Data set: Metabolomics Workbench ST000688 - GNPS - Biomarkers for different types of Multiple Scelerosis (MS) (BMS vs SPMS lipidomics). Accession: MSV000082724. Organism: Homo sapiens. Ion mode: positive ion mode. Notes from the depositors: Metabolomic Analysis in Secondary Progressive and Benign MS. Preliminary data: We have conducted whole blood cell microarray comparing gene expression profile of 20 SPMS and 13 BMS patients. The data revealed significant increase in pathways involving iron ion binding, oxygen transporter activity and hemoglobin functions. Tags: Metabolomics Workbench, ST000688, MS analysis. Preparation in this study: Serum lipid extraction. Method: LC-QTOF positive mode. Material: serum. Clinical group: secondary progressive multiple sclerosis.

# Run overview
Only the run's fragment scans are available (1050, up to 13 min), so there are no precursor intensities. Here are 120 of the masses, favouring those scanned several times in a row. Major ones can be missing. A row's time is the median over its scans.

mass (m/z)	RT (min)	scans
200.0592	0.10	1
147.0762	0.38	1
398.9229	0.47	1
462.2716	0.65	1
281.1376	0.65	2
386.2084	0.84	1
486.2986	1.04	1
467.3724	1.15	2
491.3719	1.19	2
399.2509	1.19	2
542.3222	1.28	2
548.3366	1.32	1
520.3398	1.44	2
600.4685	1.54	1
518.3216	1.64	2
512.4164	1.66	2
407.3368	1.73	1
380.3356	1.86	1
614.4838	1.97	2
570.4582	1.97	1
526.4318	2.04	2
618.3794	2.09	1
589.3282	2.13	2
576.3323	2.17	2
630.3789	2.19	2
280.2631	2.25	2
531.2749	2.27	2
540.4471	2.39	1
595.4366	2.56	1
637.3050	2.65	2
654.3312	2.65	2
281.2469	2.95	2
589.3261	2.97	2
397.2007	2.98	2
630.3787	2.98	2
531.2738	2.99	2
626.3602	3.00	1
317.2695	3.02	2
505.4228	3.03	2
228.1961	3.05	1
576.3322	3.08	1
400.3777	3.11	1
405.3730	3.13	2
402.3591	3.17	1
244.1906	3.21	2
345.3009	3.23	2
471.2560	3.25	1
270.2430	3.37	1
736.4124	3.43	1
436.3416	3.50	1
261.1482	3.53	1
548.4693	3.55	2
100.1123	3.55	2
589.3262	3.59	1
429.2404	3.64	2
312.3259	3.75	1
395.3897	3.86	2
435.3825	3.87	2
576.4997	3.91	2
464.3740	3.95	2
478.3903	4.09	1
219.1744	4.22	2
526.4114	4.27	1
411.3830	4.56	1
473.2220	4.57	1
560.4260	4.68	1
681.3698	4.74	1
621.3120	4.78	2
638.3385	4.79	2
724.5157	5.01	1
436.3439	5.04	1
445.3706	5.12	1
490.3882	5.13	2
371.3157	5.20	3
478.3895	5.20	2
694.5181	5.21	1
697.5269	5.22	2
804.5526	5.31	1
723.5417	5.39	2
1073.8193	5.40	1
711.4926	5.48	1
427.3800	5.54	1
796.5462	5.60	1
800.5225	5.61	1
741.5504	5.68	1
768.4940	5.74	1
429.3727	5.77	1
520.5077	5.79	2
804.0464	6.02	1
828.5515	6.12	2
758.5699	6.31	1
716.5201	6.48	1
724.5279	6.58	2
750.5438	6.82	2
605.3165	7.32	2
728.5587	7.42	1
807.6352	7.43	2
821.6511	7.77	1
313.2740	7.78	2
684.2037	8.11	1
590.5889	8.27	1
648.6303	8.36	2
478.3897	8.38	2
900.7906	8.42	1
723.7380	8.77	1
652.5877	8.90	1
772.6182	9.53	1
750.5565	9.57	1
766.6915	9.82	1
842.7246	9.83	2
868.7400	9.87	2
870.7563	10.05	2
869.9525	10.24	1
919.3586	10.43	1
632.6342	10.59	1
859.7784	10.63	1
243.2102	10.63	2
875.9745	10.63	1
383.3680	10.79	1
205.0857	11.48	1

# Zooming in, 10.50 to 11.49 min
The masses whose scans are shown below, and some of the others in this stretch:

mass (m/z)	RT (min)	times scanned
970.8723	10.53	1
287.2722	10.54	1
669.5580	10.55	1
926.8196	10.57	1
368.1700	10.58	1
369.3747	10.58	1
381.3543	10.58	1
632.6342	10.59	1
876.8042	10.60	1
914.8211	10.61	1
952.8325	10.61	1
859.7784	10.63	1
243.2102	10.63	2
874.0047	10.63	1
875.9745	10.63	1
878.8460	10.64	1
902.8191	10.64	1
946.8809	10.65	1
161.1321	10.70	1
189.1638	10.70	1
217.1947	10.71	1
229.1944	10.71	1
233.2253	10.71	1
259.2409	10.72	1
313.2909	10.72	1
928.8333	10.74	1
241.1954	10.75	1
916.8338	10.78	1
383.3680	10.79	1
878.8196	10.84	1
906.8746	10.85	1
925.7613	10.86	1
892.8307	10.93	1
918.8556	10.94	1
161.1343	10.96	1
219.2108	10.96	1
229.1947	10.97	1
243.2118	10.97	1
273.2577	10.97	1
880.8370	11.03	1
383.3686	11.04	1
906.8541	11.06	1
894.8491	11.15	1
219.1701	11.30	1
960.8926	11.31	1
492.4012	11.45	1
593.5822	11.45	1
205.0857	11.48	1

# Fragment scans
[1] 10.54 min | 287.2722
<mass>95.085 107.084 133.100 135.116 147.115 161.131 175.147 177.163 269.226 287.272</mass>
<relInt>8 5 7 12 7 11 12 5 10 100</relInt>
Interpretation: Ion formula C21H35+; adduct and structure open.
Assigned peaks:
  287.272 C21H35+ precursor
  177.163 C13H21+ (C8H14 lost)
  175.147 C13H19+ (C8H16 lost)
  161.131 C12H17+ (C9H18 lost)
  147.115 C11H15+ (C10H20 lost)
  135.116 C10H15+ (C11H20 lost)
  133.100 C10H13+ (C11H22 lost)
  95.085 C7H11+ (C14H24 lost)

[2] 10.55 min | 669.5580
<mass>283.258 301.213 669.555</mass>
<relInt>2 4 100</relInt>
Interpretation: [M+Na]+ of CE 18:3, C45H74O2. This ion alone may not settle the call.

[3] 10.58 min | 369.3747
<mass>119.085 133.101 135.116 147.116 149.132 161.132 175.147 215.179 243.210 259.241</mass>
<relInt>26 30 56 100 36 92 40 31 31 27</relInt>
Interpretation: Small ions: 161.132 C12H17+, 147.116 C11H15+, 135.116 C10H15+, 133.101 C10H13+, 119.085 C9H11+. Candidate ion formulas, none certain: C24H49O2+ 0.46. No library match.

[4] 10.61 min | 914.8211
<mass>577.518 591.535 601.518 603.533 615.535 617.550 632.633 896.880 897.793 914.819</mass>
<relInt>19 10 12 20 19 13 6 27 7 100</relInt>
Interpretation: Ion formula C58H108NO6+; adduct and structure open. Likely class: Glycerolipids.
Assigned peaks:
  914.819 C58H108NO6+ precursor
  897.793 C58H105O6+ (NH3 lost)
  632.633 C42H82NO2+
  617.550 C40H73O4+
  615.535 C40H71O4+
  603.533 C39H71O4+
  601.518 C39H69O4+
  591.535 C38H71O4+
  577.518 C37H69O4+

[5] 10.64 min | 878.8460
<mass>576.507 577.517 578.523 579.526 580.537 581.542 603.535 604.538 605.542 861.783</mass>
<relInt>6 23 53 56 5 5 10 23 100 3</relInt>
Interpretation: Best ion formula, uncertain: C56H112NO5+.

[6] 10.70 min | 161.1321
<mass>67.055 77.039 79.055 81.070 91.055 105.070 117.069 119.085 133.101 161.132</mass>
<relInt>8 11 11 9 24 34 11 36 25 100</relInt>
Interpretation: Ion formula C12H17+; adduct and structure open.
Assigned peaks:
  161.132 C12H17+ precursor
  133.101 C10H13+ (C2H4 lost)
  119.085 C9H11+ (C3H6 lost)
  117.069 C9H9+ (C3H8 lost)
  105.070 C8H9+ (C4H8 lost)
  91.055 C7H7+ (C5H10 lost)
  81.070 C6H9+ (C6H8 lost)
  79.055 C6H7+ (C6H10 lost)
  77.039 C6H5+ (C6H12 lost)

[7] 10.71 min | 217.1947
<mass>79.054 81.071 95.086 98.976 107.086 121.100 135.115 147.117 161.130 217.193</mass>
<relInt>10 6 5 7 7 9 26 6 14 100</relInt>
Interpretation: Best ion formula, uncertain: C16H25+. Possibly formed in the source.

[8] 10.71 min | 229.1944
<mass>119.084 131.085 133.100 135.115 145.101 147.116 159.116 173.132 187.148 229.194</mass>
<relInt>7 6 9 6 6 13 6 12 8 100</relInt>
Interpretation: Ion formula C17H25+; adduct and structure open.
Assigned peaks:
  229.194 C17H25+ precursor
  187.148 C14H19+ (C3H6 lost)
  173.132 C13H17+ (C4H8 lost)
  159.116 C12H15+ (C5H10 lost)
  147.116 C11H15+ (C6H10 lost)
  145.101 C11H13+ (C6H12 lost)
  135.115 C10H15+ (C7H10 lost)
  133.100 C10H13+ (C7H12 lost)
  131.085 C10H11+ (C7H14 lost)
  119.084 C9H11+ (C8H14 lost)

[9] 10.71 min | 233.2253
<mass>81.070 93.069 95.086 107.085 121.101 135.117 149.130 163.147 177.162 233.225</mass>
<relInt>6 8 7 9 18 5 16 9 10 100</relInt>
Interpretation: Ion formula C17H29+; adduct and structure open.
Assigned peaks:
  233.225 C17H29+ precursor
  163.147 C12H19+ (C5H10 lost)
  135.117 C10H15+ (C7H14 lost)
  121.101 C9H13+ (C8H16 lost)
  107.085 C8H11+ (C9H18 lost)
  95.086 C7H11+ (C10H18 lost)
  93.069 C7H9+ (C10H20 lost)
  81.070 C6H9+ (C11H20 lost)

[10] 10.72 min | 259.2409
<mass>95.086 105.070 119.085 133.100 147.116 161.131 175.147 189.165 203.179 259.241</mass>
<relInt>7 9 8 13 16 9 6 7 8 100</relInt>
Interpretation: Ion formula C19H31+; adduct and structure open.
Assigned peaks:
  259.241 C19H31+ precursor
  203.179 C15H23+ (C4H8 lost)
  175.147 C13H19+ (C6H12 lost)
  161.131 C12H17+ (C7H14 lost)
  147.116 C11H15+ (C8H16 lost)
  133.100 C10H13+ (C9H18 lost)
  119.085 C9H11+ (C10H20 lost)
  105.070 C8H9+ (C11H22 lost)
  95.086 C7H11+ (C12H20 lost)

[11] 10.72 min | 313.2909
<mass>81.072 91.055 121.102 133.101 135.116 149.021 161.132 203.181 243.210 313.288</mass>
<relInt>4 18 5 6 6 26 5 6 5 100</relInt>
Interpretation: Small ions: 91.055 C7H7+. No confident formula. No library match.

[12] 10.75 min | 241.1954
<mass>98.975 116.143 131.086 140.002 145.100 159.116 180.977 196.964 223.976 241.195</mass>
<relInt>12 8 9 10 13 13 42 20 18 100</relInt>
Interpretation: Small ions: 131.086 C10H11+. No confident formula. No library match.

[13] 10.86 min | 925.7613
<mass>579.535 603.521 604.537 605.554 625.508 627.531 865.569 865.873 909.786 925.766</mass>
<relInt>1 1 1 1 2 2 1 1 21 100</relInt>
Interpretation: Ion formula C57H106KO6+; adduct and structure open. This ion alone may not settle the call.

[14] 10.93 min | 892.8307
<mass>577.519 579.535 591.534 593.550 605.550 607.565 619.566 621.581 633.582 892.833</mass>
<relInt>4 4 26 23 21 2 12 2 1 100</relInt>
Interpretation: Lipid: TG 53:1 (C56H106O6, [M+NH4]+).
Assigned peaks:
  892.833 C56H110NO6+ precursor
  633.582 C41H77O4+
  621.581 C40H77O4+
  619.566 C40H75O4+
  607.565 C39H75O4+
  605.550 C39H73O4+
  593.550 C38H73O4+
  591.534 C38H71O4+
  579.535 C37H71O4+
  577.519 C37H69O4+

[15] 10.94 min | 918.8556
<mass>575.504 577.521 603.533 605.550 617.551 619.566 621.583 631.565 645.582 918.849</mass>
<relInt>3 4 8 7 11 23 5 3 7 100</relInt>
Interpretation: Best ion formula, uncertain: C58H112NO6+.
Assigned peaks:
  918.849 C58H112NO6+ precursor
  645.582 C42H77O4+
  631.565 C41H75O4+
  621.583 C40H77O4+
  619.566 C40H75O4+
  617.551 C40H73O4+
  605.550 C39H73O4+
  603.533 C39H71O4+
  577.521 C37H69O4+
  575.504 C37H67O4+

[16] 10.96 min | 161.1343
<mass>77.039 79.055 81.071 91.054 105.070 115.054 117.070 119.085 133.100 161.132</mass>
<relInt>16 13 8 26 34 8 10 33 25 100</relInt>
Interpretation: Ion formula C12H17+; adduct and structure open.
Ranked candidates for C12H18O [M+H-H2O]+:
  1-ethenyl-2-methyl-5-prop-1-en-2-ylcyclohex-2-en-1-ol, C=CC1(O)CC(C(=C)C)CC=C1C, p=19%
  not listed, p=81%
Assigned peaks:
  161.132 C12H17+ precursor
  133.100 C10H13+ (C2H4 lost)
  119.085 C9H11+ (C3H6 lost)
  117.070 C9H9+ (C3H8 lost)
  105.070 C8H9+ (C4H8 lost)
  91.054 C7H7+ (C5H10 lost)
  79.055 C6H7+ (C6H10 lost)
  77.039 C6H5+ (C6H12 lost)

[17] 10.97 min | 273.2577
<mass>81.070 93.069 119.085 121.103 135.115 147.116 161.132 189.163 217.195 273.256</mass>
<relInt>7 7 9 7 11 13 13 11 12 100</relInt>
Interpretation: Best ion formula, uncertain: C20H33+.
Assigned peaks:
  273.256 C20H33+ precursor
  217.195 C16H25+ (C4H8 lost)
  189.163 C14H21+ (C6H12 lost)
  161.132 C12H17+ (C8H16 lost)
  147.116 C11H15+ (C9H18 lost)
  135.115 C10H15+ (C10H18 lost)
  119.085 C9H11+ (C11H22 lost)
  93.069 C7H9+ (C13H24 lost)
  81.070 C6H9+ (C14H24 lost)

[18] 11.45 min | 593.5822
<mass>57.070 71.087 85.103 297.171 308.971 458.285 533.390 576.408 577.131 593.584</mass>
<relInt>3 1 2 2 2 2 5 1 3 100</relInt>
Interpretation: Small ions: 71.087 C5H11+, 57.070 C4H9+. No confident formula. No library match.

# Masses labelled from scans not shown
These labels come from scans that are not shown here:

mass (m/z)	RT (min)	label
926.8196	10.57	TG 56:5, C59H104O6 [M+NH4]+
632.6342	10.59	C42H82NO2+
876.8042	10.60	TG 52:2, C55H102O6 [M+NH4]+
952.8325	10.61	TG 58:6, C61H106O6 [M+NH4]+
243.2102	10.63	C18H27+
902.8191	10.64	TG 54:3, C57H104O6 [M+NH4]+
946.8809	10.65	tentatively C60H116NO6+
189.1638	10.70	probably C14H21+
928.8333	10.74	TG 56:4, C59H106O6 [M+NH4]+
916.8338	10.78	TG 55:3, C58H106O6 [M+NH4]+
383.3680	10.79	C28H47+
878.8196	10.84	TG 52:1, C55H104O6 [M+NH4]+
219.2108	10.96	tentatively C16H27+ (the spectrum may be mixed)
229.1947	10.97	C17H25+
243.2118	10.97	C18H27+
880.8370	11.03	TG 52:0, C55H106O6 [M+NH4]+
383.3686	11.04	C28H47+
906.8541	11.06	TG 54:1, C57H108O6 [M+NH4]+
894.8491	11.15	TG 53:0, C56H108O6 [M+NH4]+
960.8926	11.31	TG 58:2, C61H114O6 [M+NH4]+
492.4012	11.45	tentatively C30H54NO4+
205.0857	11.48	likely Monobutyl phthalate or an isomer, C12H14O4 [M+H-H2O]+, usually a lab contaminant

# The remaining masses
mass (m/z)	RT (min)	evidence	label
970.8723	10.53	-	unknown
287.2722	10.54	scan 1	C21H35+
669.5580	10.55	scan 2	likely CE 18:3, C45H74O2 [M+Na]+
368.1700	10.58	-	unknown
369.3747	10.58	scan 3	unknown
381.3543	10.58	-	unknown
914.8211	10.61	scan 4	C58H108NO6+
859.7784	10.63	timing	probably [M+H]+ of the molecule that gives 876.8042 (TG 52:2)
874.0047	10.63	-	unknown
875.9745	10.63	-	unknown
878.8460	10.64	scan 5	tentatively C56H112NO5+
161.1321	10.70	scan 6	C12H17+
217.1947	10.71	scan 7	tentatively C16H25+
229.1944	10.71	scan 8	C17H25+
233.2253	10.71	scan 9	C17H29+
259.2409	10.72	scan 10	C19H31+
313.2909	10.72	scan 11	unknown
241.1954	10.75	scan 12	unknown
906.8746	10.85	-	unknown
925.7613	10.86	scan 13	probably C57H106KO6+
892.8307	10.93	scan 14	TG 53:1, C56H106O6 [M+NH4]+
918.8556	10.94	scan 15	tentatively C58H112NO6+
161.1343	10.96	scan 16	C12H17+
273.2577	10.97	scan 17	tentatively C20H33+
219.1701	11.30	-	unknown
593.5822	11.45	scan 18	unknown

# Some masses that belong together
- At 10.60 min, 2 masses probably come from one molecule, TG 52:2 (C55H102O6): 876.8042 [M+NH4]+ and 859.7784 [M+H]+.